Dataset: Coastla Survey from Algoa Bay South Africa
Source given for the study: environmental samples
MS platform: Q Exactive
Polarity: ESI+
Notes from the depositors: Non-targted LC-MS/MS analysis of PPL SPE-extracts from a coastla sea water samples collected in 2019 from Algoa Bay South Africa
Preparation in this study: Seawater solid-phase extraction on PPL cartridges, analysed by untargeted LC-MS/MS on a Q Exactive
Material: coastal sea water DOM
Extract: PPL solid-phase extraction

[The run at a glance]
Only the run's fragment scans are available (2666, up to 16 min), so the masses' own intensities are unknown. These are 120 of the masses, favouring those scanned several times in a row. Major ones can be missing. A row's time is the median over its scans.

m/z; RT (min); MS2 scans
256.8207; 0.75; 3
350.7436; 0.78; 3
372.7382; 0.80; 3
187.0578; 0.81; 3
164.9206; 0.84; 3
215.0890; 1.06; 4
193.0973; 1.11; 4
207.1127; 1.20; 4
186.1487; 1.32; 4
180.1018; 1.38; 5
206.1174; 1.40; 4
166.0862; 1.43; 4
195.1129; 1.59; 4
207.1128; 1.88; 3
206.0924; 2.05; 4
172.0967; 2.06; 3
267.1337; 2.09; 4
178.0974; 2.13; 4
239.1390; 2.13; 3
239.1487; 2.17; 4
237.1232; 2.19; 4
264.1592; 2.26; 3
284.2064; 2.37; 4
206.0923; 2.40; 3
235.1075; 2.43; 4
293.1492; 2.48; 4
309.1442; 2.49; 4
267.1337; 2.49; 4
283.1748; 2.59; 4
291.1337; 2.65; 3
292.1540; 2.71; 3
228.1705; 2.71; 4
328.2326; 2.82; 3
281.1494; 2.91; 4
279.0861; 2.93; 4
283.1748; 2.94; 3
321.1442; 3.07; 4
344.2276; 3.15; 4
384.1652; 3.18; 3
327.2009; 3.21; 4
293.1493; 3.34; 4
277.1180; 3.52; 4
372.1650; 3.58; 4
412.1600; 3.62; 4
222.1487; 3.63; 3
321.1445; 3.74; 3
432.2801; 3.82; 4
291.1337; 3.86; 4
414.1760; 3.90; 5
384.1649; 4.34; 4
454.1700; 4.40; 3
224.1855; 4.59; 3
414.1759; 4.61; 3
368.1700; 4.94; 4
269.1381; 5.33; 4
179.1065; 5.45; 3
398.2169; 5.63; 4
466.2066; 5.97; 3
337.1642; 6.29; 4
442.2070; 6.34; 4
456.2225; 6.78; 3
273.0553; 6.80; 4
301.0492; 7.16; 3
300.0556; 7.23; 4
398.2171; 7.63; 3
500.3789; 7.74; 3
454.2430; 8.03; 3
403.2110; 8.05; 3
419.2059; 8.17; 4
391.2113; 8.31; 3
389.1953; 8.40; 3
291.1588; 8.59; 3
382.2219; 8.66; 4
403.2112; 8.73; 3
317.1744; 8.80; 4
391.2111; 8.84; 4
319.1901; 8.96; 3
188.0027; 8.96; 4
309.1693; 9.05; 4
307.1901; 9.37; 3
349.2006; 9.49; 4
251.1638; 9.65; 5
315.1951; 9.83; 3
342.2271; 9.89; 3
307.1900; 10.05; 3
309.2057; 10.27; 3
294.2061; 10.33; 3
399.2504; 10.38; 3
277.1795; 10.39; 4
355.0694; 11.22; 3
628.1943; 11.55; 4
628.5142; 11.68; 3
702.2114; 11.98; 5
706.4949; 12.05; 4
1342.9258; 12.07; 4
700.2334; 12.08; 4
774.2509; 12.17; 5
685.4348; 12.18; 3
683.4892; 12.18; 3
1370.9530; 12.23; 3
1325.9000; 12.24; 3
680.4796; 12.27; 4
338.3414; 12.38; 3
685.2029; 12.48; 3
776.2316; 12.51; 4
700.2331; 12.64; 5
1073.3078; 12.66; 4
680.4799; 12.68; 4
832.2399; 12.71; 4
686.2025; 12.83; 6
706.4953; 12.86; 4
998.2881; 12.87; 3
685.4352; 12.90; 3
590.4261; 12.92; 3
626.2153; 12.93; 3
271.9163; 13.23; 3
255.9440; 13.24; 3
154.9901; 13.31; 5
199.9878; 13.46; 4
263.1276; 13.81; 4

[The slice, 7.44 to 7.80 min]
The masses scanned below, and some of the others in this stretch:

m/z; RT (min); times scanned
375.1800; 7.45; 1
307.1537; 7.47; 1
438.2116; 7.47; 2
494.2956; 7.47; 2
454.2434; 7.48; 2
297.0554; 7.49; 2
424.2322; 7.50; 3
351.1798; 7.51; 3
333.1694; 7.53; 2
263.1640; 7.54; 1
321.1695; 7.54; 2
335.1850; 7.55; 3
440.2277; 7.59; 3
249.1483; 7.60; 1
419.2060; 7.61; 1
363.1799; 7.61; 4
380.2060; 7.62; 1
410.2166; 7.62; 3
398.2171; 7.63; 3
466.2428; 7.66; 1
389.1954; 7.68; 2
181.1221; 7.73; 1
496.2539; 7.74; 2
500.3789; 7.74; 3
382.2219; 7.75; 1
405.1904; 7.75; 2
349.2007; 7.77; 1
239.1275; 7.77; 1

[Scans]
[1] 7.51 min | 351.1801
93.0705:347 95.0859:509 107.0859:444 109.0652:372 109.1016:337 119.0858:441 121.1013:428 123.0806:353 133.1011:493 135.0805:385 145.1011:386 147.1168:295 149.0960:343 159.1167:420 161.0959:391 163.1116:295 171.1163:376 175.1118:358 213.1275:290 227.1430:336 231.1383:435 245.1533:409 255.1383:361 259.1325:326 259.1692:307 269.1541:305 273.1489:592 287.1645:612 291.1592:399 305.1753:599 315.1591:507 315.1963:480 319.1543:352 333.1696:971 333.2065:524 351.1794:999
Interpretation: C19H27O6+; most likely C19H26O6 as [M+H]+. No structure assigned.
Assigned peaks:
- 351.1794: precursor
- 333.1696: C19H25O5+ loss of H2O
- 319.1543: C18H23O5+ loss of CH4O
- 315.1591: C19H23O4+ loss of 2 H2O
- 305.1753: C18H25O4+ loss of CH2O2
- 291.1592: C17H23O4+ loss of C2H4O2
- 287.1645: C18H23O3+ loss of CH2O2 + H2O
- 273.1489: C17H21O3+ loss of C2H6O3
- 269.1541: C18H21O2+
- 259.1692: C17H23O2+ loss of C2H4O4
- 259.1325: C16H19O3+ loss of C3H8O3
- 255.1383: C17H19O2+
- 245.1533: C16H21O2+ loss of C3H6O4
- 231.1383: C15H19O2+ loss of C4H8O4
- 227.1430: C16H19O+ loss of C3H8O5
- 213.1275: C15H17O+ loss of C4H10O5
- 175.1118: C12H15O+ loss of C7H12O5
- 171.1163: C13H15+ loss of C6H12O6
- 163.1116: C11H15O+ loss of C8H12O5
- 159.1167: C12H15+ loss of C7H12O6
- 149.0960: C10H13O+
- 147.1168: C11H15+
- 119.0858: C9H11+
- 109.1016: C8H13+
- 109.0652: C7H9O+
- 107.0859: C8H11+
- 95.0859: C7H11+
- 93.0705: C7H9+

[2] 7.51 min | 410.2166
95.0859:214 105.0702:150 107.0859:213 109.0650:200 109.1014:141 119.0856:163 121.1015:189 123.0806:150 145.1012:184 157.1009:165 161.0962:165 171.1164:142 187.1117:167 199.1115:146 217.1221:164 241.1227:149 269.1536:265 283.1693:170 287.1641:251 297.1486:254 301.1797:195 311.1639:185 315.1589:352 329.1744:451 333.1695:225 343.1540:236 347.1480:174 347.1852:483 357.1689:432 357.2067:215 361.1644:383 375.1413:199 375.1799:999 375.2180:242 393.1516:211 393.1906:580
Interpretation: C21H32NO7+; most likely C21H28O7 as [M+NH4]+. No structure assigned.
Assigned peaks:
- 393.1906: C21H29O7+ loss of NH3
- 375.1799: C21H27O6+ loss of H2O + NH3
- 361.1644: C20H25O6+
- 357.1689: C21H25O5+ loss of 2 H2O + NH3
- 347.1852: C20H27O5+ loss of CH5NO2
- 347.1480: C19H23O6+
- 343.1540: C20H23O5+
- 333.1695: C19H25O5+ loss of C2H7NO2
- 329.1744: C20H25O4+
- 315.1589: C19H23O4+
- 311.1639: C20H23O3+
- 301.1797: C19H25O3+ loss of C2H7NO4
- 297.1486: C19H21O3+
- 287.1641: C18H23O3+ loss of C3H9NO4
- 283.1693: C19H23O2+
- 269.1536: C18H21O2+
- 217.1221: C14H17O2+ loss of C7H15NO5
- 199.1115: C14H15O+
- 187.1117: C13H15O+
- 171.1164: C13H15+
- 157.1009: C12H13+
- 119.0856: C9H11+
- 109.1014: C8H13+
- 109.0650: C7H9O+
- 107.0859: C8H11+
- 105.0702: C8H9+
- 95.0859: C7H11+

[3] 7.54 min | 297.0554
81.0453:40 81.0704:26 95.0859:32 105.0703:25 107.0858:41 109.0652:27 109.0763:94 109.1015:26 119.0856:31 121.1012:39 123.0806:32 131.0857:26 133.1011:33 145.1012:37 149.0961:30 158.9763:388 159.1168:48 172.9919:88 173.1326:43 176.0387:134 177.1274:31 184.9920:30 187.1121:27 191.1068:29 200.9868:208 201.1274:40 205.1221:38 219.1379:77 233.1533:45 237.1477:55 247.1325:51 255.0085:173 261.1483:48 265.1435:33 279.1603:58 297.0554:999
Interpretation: [M+H]+ of C14H14Cl2N2O: imazalil, C=CCOC(Cn1ccnc1)c1ccc(Cl)cc1Cl, or an isomer much like it. Class: Benzene and substituted derivatives.
Structure candidates for C14H14Cl2N2O [M+H]+, most likely first:
- imazalil, C=CCOC(Cn1ccnc1)c1ccc(Cl)cc1Cl: 0.25
- none of these: 0.75
Assigned peaks:
- 297.0554: precursor
- 255.0085: C11H9Cl2N2O+ loss of C3H6
- 200.9868: C9H7Cl2O+ loss of C5H8N2
- 187.1121: C13H15O+ loss of CCl2N2
- 184.9920: C9H7Cl2+ loss of C5H8N2O
- 176.0387: C11H9Cl+•
- 172.9919: C8H7Cl2+ loss of C6H8N2O
- 159.1168: C12H15+ loss of C2Cl2N2O
- 158.9763: C7H5Cl2+ loss of C7H10N2O
- 149.0961: C10H13O+ loss of C4H2Cl2N2
- 131.0857: C10H11+ loss of C4H4Cl2N2O
- 119.0856: C9H11+ loss of C5H4Cl2N2O
- 109.1015: C8H13+ loss of C6H2Cl2N2O
- 109.0763: C6H9N2+ loss of C8H6Cl2O
- 109.0652: C7H9O+ loss of C7H6Cl2N2
- 107.0858: C8H11+ loss of C6H4Cl2N2O
- 105.0703: C8H9+ loss of C6H6Cl2N2O
- 95.0859: C7H11+
- 81.0704: C6H9+
- 81.0453: C4H5N2+

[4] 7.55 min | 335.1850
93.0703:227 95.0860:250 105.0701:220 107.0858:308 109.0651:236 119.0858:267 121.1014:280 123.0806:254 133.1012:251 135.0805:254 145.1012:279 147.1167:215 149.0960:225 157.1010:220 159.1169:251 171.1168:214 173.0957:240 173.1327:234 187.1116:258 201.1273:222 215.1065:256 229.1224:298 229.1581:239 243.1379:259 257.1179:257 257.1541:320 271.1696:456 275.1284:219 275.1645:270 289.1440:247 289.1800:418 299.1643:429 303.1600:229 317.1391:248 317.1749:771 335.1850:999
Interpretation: The ion is C19H27O5+.
Assigned peaks:
- 335.1850: precursor
- 317.1749: C19H25O4+ loss of H2O
- 303.1600: C18H23O4+ loss of CH4O
- 299.1643: C19H23O3+ loss of 2 H2O
- 289.1800: C18H25O3+ loss of CH2O2
- 289.1440: C17H21O4+ loss of C2H6O
- 275.1645: C17H23O3+ loss of C2H4O2
- 275.1284: C16H19O4+ loss of C3H8O
- 271.1696: C18H23O2+ loss of CH2O2 + H2O
- 257.1541: C17H21O2+ loss of C2H6O3
- 257.1179: C16H17O3+
- 243.1379: C16H19O2+ loss of C3H8O3
- 229.1581: C16H21O+ loss of C3H6O4
- 229.1224: C15H17O2+ loss of C4H10O3
- 215.1065: C14H15O2+ loss of C5H12O3
- 201.1273: C14H17O+ loss of C5H10O4
- 187.1116: C13H15O+ loss of C6H12O4
- 173.1327: C13H17+ loss of C6H10O5
- 171.1168: C13H15+ loss of C6H12O5
- 159.1169: C12H15+ loss of C7H12O5
- 157.1010: C12H13+ loss of C7H14O5
- 149.0960: C10H13O+ loss of C9H14O4
- 147.1167: C11H15+ loss of C8H12O5
- 119.0858: C9H11+
- 109.0651: C7H9O+
- 107.0858: C8H11+
- 105.0701: C8H9+
- 95.0860: C7H11+
- 93.0703: C7H9+

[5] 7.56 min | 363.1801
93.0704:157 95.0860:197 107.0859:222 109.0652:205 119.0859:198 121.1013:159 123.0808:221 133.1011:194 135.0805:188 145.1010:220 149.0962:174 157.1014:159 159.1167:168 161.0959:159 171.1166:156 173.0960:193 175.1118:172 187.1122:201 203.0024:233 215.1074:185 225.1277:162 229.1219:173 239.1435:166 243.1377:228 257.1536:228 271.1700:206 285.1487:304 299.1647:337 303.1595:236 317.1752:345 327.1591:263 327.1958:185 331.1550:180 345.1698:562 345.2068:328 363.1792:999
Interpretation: The ion is C20H27O6+.
Assigned peaks:
- 363.1792: precursor
- 345.1698: C20H25O5+ loss of H2O
- 331.1550: C19H23O5+ loss of CH4O
- 327.1591: C20H23O4+ loss of 2 H2O
- 317.1752: C19H25O4+ loss of CH2O2
- 303.1595: C18H23O4+ loss of C2H4O2
- 299.1647: C19H23O3+ loss of CH2O2 + H2O
- 285.1487: C18H21O3+ loss of C2H6O3
- 271.1700: C18H23O2+ loss of C2H4O4
- 257.1536: C17H21O2+ loss of C3H6O4
- 243.1377: C16H19O2+ loss of C4H8O4
- 239.1435: C17H19O+ loss of C3H8O5
- 229.1219: C15H17O2+ loss of C5H10O4
- 225.1277: C16H17O+ loss of C4H10O5
- 215.1074: C14H15O2+ loss of C6H12O4
- 187.1122: C13H15O+ loss of C7H12O5
- 175.1118: C12H15O+ loss of C8H12O5
- 171.1166: C13H15+ loss of C7H12O6
- 159.1167: C12H15+
- 157.1014: C12H13+
- 149.0962: C10H13O+
- 119.0859: C9H11+
- 109.0652: C7H9O+
- 107.0859: C8H11+
- 95.0860: C7H11+
- 93.0704: C7H9+

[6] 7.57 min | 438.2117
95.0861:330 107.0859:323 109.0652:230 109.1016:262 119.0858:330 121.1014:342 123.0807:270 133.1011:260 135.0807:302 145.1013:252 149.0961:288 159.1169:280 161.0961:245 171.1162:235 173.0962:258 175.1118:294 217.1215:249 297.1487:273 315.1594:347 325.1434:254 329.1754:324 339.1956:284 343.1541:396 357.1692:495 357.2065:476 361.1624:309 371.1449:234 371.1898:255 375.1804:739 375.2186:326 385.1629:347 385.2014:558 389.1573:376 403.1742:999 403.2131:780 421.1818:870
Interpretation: C22H32NO8+; most likely C22H28O8 as [M+NH4]+. No structure assigned.
Assigned peaks:
- 403.1742: C22H27O7+ loss of H2O + NH3
- 375.1804: C21H27O6+ loss of CH5NO2
- 357.1692: C21H25O5+
- 343.1541: C20H23O5+
- 329.1754: C20H25O4+ loss of C2H7NO4
- 325.1434: C20H21O4+
- 315.1594: C19H23O4+ loss of C3H9NO4
- 297.1487: C19H21O3+
- 217.1215: C14H17O2+
- 175.1118: C12H15O+
- 171.1162: C13H15+
- 159.1169: C12H15+
- 149.0961: C10H13O+
- 119.0858: C9H11+
- 109.1016: C8H13+
- 109.0652: C7H9O+
- 107.0859: C8H11+
- 95.0861: C7H11+

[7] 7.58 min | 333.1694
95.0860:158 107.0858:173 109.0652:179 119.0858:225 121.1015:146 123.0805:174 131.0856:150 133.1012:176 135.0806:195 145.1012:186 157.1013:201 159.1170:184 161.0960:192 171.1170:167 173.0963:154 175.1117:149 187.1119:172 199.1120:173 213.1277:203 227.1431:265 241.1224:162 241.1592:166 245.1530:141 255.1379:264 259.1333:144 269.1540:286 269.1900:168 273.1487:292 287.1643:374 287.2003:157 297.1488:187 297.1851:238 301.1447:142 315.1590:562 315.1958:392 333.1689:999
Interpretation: The ion is C19H25O5+.
Assigned peaks:
- 333.1689: precursor
- 315.1590: C19H23O4+ loss of H2O
- 297.1488: C19H21O3+ loss of 2 H2O
- 287.1643: C18H23O3+ loss of CH2O2
- 273.1487: C17H21O3+ loss of C2H4O2
- 269.1540: C18H21O2+ loss of CH2O2 + H2O
- 259.1333: C16H19O3+ loss of C3H6O2
- 255.1379: C17H19O2+ loss of C2H6O3
- 245.1530: C16H21O2+ loss of C3H4O3
- 241.1592: C17H21O+ loss of C2H4O4
- 241.1224: C16H17O2+ loss of C3H8O3
- 227.1431: C16H19O+ loss of C3H6O4
- 213.1277: C15H17O+ loss of C4H8O4
- 199.1120: C14H15O+ loss of C5H10O4
- 187.1119: C13H15O+ loss of C6H10O4
- 175.1117: C12H15O+ loss of C7H10O4
- 171.1170: C13H15+ loss of C6H10O5
- 159.1170: C12H15+ loss of C7H10O5
- 157.1013: C12H13+ loss of C7H12O5
- 131.0856: C10H11+
- 119.0858: C9H11+
- 109.0652: C7H9O+
- 107.0858: C8H11+
- 95.0860: C7H11+

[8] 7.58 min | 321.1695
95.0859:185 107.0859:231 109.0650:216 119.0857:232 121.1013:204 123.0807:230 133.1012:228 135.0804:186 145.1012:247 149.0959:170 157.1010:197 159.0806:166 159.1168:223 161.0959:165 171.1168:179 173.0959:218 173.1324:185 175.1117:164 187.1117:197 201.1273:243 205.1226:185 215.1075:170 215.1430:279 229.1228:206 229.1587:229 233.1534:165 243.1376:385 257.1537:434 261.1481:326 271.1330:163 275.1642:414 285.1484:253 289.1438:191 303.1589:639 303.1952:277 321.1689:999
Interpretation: The ion is C18H25O5+.
Assigned peaks:
- 321.1689: precursor
- 303.1589: C18H23O4+ loss of H2O
- 289.1438: C17H21O4+ loss of CH4O
- 285.1484: C18H21O3+ loss of 2 H2O
- 275.1642: C17H23O3+ loss of CH2O2
- 271.1330: C17H19O3+
- 261.1481: C16H21O3+ loss of C2H4O2
- 257.1537: C17H21O2+ loss of CH2O2 + H2O
- 243.1376: C16H19O2+ loss of C2H6O3
- 233.1534: C15H21O2+ loss of C3H4O3
- 229.1587: C16H21O+ loss of C2H4O4
- 229.1228: C15H17O2+ loss of C3H8O3
- 215.1430: C15H19O+ loss of C3H6O4
- 215.1075: C14H15O2+ loss of C4H10O3
- 205.1226: C13H17O2+ loss of C5H8O3
- 201.1273: C14H17O+ loss of C4H8O4
- 187.1117: C13H15O+ loss of C5H10O4
- 175.1117: C12H15O+ loss of C6H10O4
- 173.1324: C13H17+ loss of C5H8O5
- 171.1168: C13H15+ loss of C5H10O5
- 159.1168: C12H15+ loss of C6H10O5
- 159.0806: C11H11O+ loss of C7H14O4
- 157.1010: C12H13+ loss of C6H12O5
- 149.0959: C10H13O+ loss of C8H12O4
- 119.0857: C9H11+
- 109.0650: C7H9O+
- 107.0859: C8H11+
- 95.0859: C7H11+

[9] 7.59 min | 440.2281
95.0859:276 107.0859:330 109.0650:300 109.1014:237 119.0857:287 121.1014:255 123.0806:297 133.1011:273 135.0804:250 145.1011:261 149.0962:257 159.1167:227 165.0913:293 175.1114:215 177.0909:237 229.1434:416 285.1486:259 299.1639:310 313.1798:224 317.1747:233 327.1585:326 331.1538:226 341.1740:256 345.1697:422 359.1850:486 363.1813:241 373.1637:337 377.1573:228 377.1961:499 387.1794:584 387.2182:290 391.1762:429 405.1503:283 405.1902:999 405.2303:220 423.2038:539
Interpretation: C22H34NO8+; most likely C22H30O8 as [M+NH4]+. No structure assigned.
Assigned peaks:
- 405.1902: C22H29O7+ loss of H2O + NH3
- 391.1762: C21H27O7+
- 387.1794: C22H27O6+ loss of 2 H2O + NH3
- 377.1961: C21H29O6+ loss of CH5NO2
- 373.1637: C21H25O6+
- 363.1813: C20H27O6+ loss of C2H7NO2
- 359.1850: C21H27O5+
- 345.1697: C20H25O5+
- 341.1740: C21H25O4+
- 331.1538: C19H23O5+
- 327.1585: C20H23O4+
- 317.1747: C19H25O4+ loss of C3H9NO4
- 313.1798: C20H25O3+
- 299.1639: C19H23O3+
- 229.1434: C12H21O4+
- 177.0909: C11H13O2+
- 175.1114: C12H15O+
- 165.0913: C10H13O2+
- 159.1167: C12H15+
- 149.0962: C10H13O+
- 119.0857: C9H11+
- 109.1014: C8H13+
- 109.0650: C7H9O+
- 107.0859: C8H11+
- 95.0859: C7H11+

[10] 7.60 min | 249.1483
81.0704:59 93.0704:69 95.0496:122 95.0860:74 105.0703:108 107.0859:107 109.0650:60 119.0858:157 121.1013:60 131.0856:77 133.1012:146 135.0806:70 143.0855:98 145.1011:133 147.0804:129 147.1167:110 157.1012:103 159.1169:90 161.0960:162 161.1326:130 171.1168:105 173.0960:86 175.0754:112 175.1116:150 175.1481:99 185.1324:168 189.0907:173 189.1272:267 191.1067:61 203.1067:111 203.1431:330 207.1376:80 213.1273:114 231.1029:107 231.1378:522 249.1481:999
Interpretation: C15H21O3+; most likely C15H20O3 as [M+H]+. No structure assigned. Class: Prenol lipids.
Assigned peaks:
- 249.1481: precursor
- 231.1378: C15H19O2+ loss of H2O
- 213.1273: C15H17O+ loss of 2 H2O
- 207.1376: C13H19O2+ loss of C2H2O
- 203.1431: C14H19O+ loss of CH2O2
- 203.1067: C13H15O2+ loss of C2H6O
- 191.1067: C12H15O2+ loss of C3H6O
- 189.1272: C13H17O+ loss of C2H4O2
- 189.0907: C12H13O2+ loss of C3H8O
- 185.1324: C14H17+ loss of CH2O2 + H2O
- 175.1481: C13H19+ loss of C2H2O3
- 175.1116: C12H15O+ loss of C3H6O2
- 175.0754: C11H11O2+ loss of C4H10O
- 171.1168: C13H15+ loss of C2H6O3
- 161.1326: C12H17+ loss of C3H4O3
- 159.1169: C12H15+ loss of C3H6O3
- 157.1012: C12H13+ loss of C3H8O3
- 147.1167: C11H15+ loss of C4H6O3
- 147.0804: C10H11O+ loss of C5H10O2
- 143.0855: C11H11+ loss of C4H10O3
- 131.0856: C10H11+ loss of C5H10O3
- 119.0858: C9H11+ loss of C6H10O3
- 109.0650: C7H9O+ loss of C8H12O2
- 107.0859: C8H11+ loss of C7H10O3
- 105.0703: C8H9+ loss of C7H12O3
- 95.0860: C7H11+ loss of C8H10O3
- 95.0496: C6H7O+ loss of C9H14O2
- 93.0704: C7H9+ loss of C8H12O3
- 81.0704: C6H9+ loss of C9H12O3

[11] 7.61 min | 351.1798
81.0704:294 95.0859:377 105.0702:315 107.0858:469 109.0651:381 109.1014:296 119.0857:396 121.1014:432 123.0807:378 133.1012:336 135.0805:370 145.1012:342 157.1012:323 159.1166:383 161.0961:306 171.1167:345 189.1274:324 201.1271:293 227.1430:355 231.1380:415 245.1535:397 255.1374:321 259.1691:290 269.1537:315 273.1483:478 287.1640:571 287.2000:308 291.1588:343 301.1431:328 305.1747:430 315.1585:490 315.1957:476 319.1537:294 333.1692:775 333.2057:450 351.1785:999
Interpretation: C19H27O6+; most likely C19H26O6 as [M+H]+. No structure assigned.
Assigned peaks:
- 351.1785: precursor
- 333.1692: C19H25O5+ loss of H2O
- 319.1537: C18H23O5+ loss of CH4O
- 315.1585: C19H23O4+ loss of 2 H2O
- 305.1747: C18H25O4+ loss of CH2O2
- 301.1431: C18H21O4+
- 291.1588: C17H23O4+ loss of C2H4O2
- 287.1640: C18H23O3+ loss of CH2O2 + H2O
- 273.1483: C17H21O3+ loss of C2H6O3
- 269.1537: C18H21O2+
- 259.1691: C17H23O2+ loss of C2H4O4
- 255.1374: C17H19O2+
- 245.1535: C16H21O2+ loss of C3H6O4
- 231.1380: C15H19O2+ loss of C4H8O4
- 227.1430: C16H19O+ loss of C3H8O5
- 201.1271: C14H17O+ loss of C5H10O5
- 189.1274: C13H17O+ loss of C6H10O5
- 171.1167: C13H15+ loss of C6H12O6
- 159.1166: C12H15+ loss of C7H12O6
- 157.1012: C12H13+ loss of C7H14O6
- 119.0857: C9H11+
- 109.1014: C8H13+
- 109.0651: C7H9O+
- 107.0858: C8H11+
- 105.0702: C8H9+
- 95.0859: C7H11+
- 81.0704: C6H9+

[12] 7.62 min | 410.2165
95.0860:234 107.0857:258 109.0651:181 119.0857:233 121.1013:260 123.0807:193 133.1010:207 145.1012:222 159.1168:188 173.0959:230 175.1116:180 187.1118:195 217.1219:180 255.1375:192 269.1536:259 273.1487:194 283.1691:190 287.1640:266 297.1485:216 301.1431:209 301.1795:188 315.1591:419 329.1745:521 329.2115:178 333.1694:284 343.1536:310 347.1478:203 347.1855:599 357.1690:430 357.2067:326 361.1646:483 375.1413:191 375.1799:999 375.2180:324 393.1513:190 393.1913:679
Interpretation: C21H32NO7+; most likely C21H28O7 as [M+NH4]+. No structure assigned.
Assigned peaks:
- 393.1913: C21H29O7+ loss of NH3
- 375.1799: C21H27O6+ loss of H2O + NH3
- 361.1646: C20H25O6+
- 357.1690: C21H25O5+ loss of 2 H2O + NH3
- 347.1855: C20H27O5+ loss of CH5NO2
- 343.1536: C20H23O5+
- 333.1694: C19H25O5+ loss of C2H7NO2
- 329.1745: C20H25O4+
- 315.1591: C19H23O4+
- 301.1795: C19H25O3+ loss of C2H7NO4
- 301.1431: C18H21O4+
- 297.1485: C19H21O3+
- 287.1640: C18H23O3+ loss of C3H9NO4
- 283.1691: C19H23O2+
- 273.1487: C17H21O3+ loss of C4H11NO4
- 269.1536: C18H21O2+
- 217.1219: C14H17O2+ loss of C7H15NO5
- 187.1118: C13H15O+
- 175.1116: C12H15O+
- 159.1168: C12H15+
- 119.0857: C9H11+
- 109.0651: C7H9O+
- 107.0857: C8H11+
- 95.0860: C7H11+

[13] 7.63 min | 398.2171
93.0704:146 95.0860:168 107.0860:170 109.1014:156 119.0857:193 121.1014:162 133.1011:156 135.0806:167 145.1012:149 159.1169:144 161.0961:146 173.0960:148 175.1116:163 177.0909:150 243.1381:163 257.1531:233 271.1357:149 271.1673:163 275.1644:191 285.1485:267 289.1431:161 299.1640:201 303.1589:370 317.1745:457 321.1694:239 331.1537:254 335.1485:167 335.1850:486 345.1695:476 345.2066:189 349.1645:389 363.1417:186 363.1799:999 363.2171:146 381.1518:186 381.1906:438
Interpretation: C20H32NO7+; most likely C20H28O7 as [M+NH4]+. No structure assigned.
Assigned peaks:
- 381.1906: C20H29O7+ loss of NH3
- 363.1799: C20H27O6+ loss of H2O + NH3
- 349.1645: C19H25O6+
- 345.1695: C20H25O5+ loss of 2 H2O + NH3
- 335.1850: C19H27O5+ loss of CH5NO2
- 335.1485: C18H23O6+
- 331.1537: C19H23O5+
- 321.1694: C18H25O5+ loss of C2H7NO2
- 317.1745: C19H25O4+
- 303.1589: C18H23O4+
- 299.1640: C19H23O3+
- 289.1431: C17H21O4+
- 285.1485: C18H21O3+
- 275.1644: C17H23O3+ loss of C3H9NO4
- 257.1531: C17H21O2+
- 177.0909: C11H13O2+
- 175.1116: C12H15O+
- 159.1169: C12H15+
- 119.0857: C9H11+
- 109.1014: C8H13+
- 107.0860: C8H11+
- 95.0860: C7H11+
- 93.0704: C7H9+

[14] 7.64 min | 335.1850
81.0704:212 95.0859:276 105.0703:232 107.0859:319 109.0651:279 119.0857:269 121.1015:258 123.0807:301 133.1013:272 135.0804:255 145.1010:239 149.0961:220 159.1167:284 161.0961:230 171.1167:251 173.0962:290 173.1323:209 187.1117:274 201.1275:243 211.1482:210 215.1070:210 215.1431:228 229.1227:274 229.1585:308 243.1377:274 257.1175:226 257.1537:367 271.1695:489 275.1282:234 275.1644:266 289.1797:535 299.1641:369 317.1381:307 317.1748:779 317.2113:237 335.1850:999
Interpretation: The ion is C19H27O5+.
Assigned peaks:
- 335.1850: precursor
- 317.1748: C19H25O4+ loss of H2O
- 299.1641: C19H23O3+ loss of 2 H2O
- 289.1797: C18H25O3+ loss of CH2O2
- 275.1644: C17H23O3+ loss of C2H4O2
- 275.1282: C16H19O4+ loss of C3H8O
- 271.1695: C18H23O2+ loss of CH2O2 + H2O
- 257.1537: C17H21O2+ loss of C2H6O3
- 257.1175: C16H17O3+
- 243.1377: C16H19O2+ loss of C3H8O3
- 229.1585: C16H21O+ loss of C3H6O4
- 229.1227: C15H17O2+ loss of C4H10O3
- 215.1431: C15H19O+ loss of C4H8O4
- 215.1070: C14H15O2+ loss of C5H12O3
- 211.1482: C16H19+ loss of C3H8O5
- 201.1275: C14H17O+ loss of C5H10O4
- 187.1117: C13H15O+ loss of C6H12O4
- 173.1323: C13H17+ loss of C6H10O5
- 171.1167: C13H15+ loss of C6H12O5
- 159.1167: C12H15+ loss of C7H12O5
- 149.0961: C10H13O+ loss of C9H14O4
- 119.0857: C9H11+
- 109.0651: C7H9O+
- 107.0859: C8H11+
- 105.0703: C8H9+
- 95.0859: C7H11+
- 81.0704: C6H9+

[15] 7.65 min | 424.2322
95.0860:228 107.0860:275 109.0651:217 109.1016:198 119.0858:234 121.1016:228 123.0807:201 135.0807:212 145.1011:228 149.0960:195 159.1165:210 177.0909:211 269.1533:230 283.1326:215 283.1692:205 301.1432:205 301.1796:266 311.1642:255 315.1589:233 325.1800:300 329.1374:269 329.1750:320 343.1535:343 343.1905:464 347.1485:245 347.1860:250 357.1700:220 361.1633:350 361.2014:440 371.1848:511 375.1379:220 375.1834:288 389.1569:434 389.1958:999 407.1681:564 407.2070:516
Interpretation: C22H34NO7+; most likely C22H30O7 as [M+NH4]+. No structure assigned.
Assigned peaks:
- 407.2070: C22H31O7+ loss of NH3
- 389.1958: C22H29O6+ loss of H2O + NH3
- 371.1848: C22H27O5+ loss of 2 H2O + NH3
- 361.2014: C21H29O5+ loss of CH5NO2
- 357.1700: C21H25O5+
- 347.1860: C20H27O5+ loss of C2H7NO2
- 347.1485: C19H23O6+
- 343.1905: C21H27O4+
- 343.1535: C20H23O5+
- 329.1750: C20H25O4+
- 325.1800: C21H25O3+
- 315.1589: C19H23O4+
- 311.1642: C20H23O3+
- 301.1796: C19H25O3+ loss of C3H9NO4
- 283.1692: C19H23O2+
- 177.0909: C11H13O2+
- 159.1165: C12H15+
- 149.0960: C10H13O+
- 119.0858: C9H11+
- 109.1016: C8H13+
- 109.0651: C7H9O+
- 107.0860: C8H11+
- 95.0860: C7H11+

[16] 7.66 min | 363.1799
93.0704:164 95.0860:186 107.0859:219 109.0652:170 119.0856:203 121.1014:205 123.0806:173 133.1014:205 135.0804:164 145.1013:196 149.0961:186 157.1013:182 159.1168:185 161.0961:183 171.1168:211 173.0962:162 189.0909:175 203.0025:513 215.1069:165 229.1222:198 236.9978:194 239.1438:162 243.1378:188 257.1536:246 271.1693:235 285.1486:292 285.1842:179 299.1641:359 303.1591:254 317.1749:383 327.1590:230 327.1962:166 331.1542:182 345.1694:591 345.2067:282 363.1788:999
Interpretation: C20H27O6+; most likely C20H26O6 as [M+H]+. No structure assigned.
Assigned peaks:
- 363.1788: precursor
- 345.1694: C20H25O5+ loss of H2O
- 331.1542: C19H23O5+ loss of CH4O
- 327.1590: C20H23O4+ loss of 2 H2O
- 317.1749: C19H25O4+ loss of CH2O2
- 303.1591: C18H23O4+ loss of C2H4O2
- 299.1641: C19H23O3+ loss of CH2O2 + H2O
- 285.1842: C19H25O2+ loss of CH2O4
- 285.1486: C18H21O3+ loss of C2H6O3
- 271.1693: C18H23O2+ loss of C2H4O4
- 257.1536: C17H21O2+ loss of C3H6O4
- 243.1378: C16H19O2+ loss of C4H8O4
- 239.1438: C17H19O+ loss of C3H8O5
- 229.1222: C15H17O2+ loss of C5H10O4
- 215.1069: C14H15O2+ loss of C6H12O4
- 189.0909: C12H13O2+ loss of C8H14O4
- 171.1168: C13H15+ loss of C7H12O6
- 159.1168: C12H15+
- 157.1013: C12H13+
- 149.0961: C10H13O+
- 119.0856: C9H11+
- 109.0652: C7H9O+
- 107.0859: C8H11+
- 95.0860: C7H11+
- 93.0704: C7H9+

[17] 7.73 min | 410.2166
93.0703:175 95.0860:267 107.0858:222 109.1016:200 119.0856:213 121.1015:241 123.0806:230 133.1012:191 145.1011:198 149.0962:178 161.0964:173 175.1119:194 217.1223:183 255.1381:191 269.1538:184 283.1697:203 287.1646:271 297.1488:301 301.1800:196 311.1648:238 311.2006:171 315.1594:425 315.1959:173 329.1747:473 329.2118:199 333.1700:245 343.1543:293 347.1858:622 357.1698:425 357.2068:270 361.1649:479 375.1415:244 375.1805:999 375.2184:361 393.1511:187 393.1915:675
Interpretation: C21H32NO7+; most likely C21H28O7 as [M+NH4]+. No structure assigned.
Assigned peaks:
- 393.1915: C21H29O7+ loss of NH3
- 375.1805: C21H27O6+ loss of H2O + NH3
- 361.1649: C20H25O6+
- 357.1698: C21H25O5+ loss of 2 H2O + NH3
- 347.1858: C20H27O5+ loss of CH5NO2
- 343.1543: C20H23O5+
- 333.1700: C19H25O5+ loss of C2H7NO2
- 329.1747: C20H25O4+
- 315.1959: C20H27O3+ loss of CH5NO4
- 315.1594: C19H23O4+
- 311.1648: C20H23O3+
- 301.1800: C19H25O3+ loss of C2H7NO4
- 297.1488: C19H21O3+
- 287.1646: C18H23O3+ loss of C3H9NO4
- 283.1697: C19H23O2+
- 269.1538: C18H21O2+
- 217.1223: C14H17O2+ loss of C7H15NO5
- 175.1119: C12H15O+
- 149.0962: C10H13O+
- 119.0856: C9H11+
- 109.1016: C8H13+
- 107.0858: C8H11+
- 95.0860: C7H11+
- 93.0703: C7H9+

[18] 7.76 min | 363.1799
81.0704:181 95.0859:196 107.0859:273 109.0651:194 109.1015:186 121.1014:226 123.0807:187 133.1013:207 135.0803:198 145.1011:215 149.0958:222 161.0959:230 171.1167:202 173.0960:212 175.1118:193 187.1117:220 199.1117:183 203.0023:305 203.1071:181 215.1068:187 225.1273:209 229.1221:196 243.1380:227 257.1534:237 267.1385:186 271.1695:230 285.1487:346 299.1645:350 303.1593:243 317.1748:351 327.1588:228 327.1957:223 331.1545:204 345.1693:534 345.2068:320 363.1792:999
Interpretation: The ion is C20H27O6+.
Assigned peaks:
- 363.1792: precursor
- 345.1693: C20H25O5+ loss of H2O
- 331.1545: C19H23O5+ loss of CH4O
- 327.1588: C20H23O4+ loss of 2 H2O
- 317.1748: C19H25O4+ loss of CH2O2
- 303.1593: C18H23O4+ loss of C2H4O2
- 299.1645: C19H23O3+ loss of CH2O2 + H2O
- 285.1487: C18H21O3+ loss of C2H6O3
- 271.1695: C18H23O2+ loss of C2H4O4
- 267.1385: C18H19O2+
- 257.1534: C17H21O2+ loss of C3H6O4
- 243.1380: C16H19O2+ loss of C4H8O4
- 229.1221: C15H17O2+ loss of C5H10O4
- 225.1273: C16H17O+ loss of C4H10O5
- 215.1068: C14H15O2+ loss of C6H12O4
- 203.1071: C13H15O2+ loss of C7H12O4
- 199.1117: C14H15O+ loss of C6H12O5
- 187.1117: C13H15O+ loss of C7H12O5
- 175.1118: C12H15O+ loss of C8H12O5
- 171.1167: C13H15+ loss of C7H12O6
- 149.0958: C10H13O+
- 109.1015: C8H13+
- 109.0651: C7H9O+
- 107.0859: C8H11+
- 95.0859: C7H11+
- 81.0704: C6H9+

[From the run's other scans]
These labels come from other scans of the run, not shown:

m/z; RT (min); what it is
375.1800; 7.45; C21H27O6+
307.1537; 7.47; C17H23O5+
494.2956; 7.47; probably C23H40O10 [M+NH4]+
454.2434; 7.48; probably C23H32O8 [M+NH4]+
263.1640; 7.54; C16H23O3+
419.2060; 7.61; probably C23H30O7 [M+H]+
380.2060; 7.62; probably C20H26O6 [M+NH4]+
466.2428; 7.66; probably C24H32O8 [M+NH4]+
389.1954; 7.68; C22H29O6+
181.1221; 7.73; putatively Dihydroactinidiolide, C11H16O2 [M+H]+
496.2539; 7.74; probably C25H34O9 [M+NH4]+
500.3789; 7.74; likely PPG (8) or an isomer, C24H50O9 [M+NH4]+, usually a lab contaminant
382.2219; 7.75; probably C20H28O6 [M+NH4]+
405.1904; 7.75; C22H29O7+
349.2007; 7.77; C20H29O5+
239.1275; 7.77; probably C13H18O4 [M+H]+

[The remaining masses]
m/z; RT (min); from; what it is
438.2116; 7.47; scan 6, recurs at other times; probably C22H28O8 [M+NH4]+ (perhaps background, or a peak's tail)
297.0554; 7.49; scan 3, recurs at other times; imazalil or an isomer, C14H14Cl2N2O [M+H]+ (perhaps background, or a peak's tail)
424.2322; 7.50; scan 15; probably C22H30O7 [M+NH4]+
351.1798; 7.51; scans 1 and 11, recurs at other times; probably C19H26O6 [M+H]+ (perhaps background, or a peak's tail)
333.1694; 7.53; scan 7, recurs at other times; C19H25O5+ (perhaps background, or a peak's tail)
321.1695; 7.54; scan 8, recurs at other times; C18H25O5+ (perhaps background, or a peak's tail)
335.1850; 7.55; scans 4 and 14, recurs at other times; C19H27O5+ (perhaps background, or a peak's tail)
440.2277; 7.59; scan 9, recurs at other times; probably C22H30O8 [M+NH4]+ (perhaps background, or a peak's tail)
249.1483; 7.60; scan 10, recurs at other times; probably C15H20O3 [M+H]+ (perhaps background, or a peak's tail)
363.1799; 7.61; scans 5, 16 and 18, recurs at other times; probably C20H26O6 [M+H]+ (perhaps background, or a peak's tail)
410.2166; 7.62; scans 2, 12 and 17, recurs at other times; probably C21H28O7 [M+NH4]+ (perhaps background, or a peak's tail)
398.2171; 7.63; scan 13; probably C20H28O7 [M+NH4]+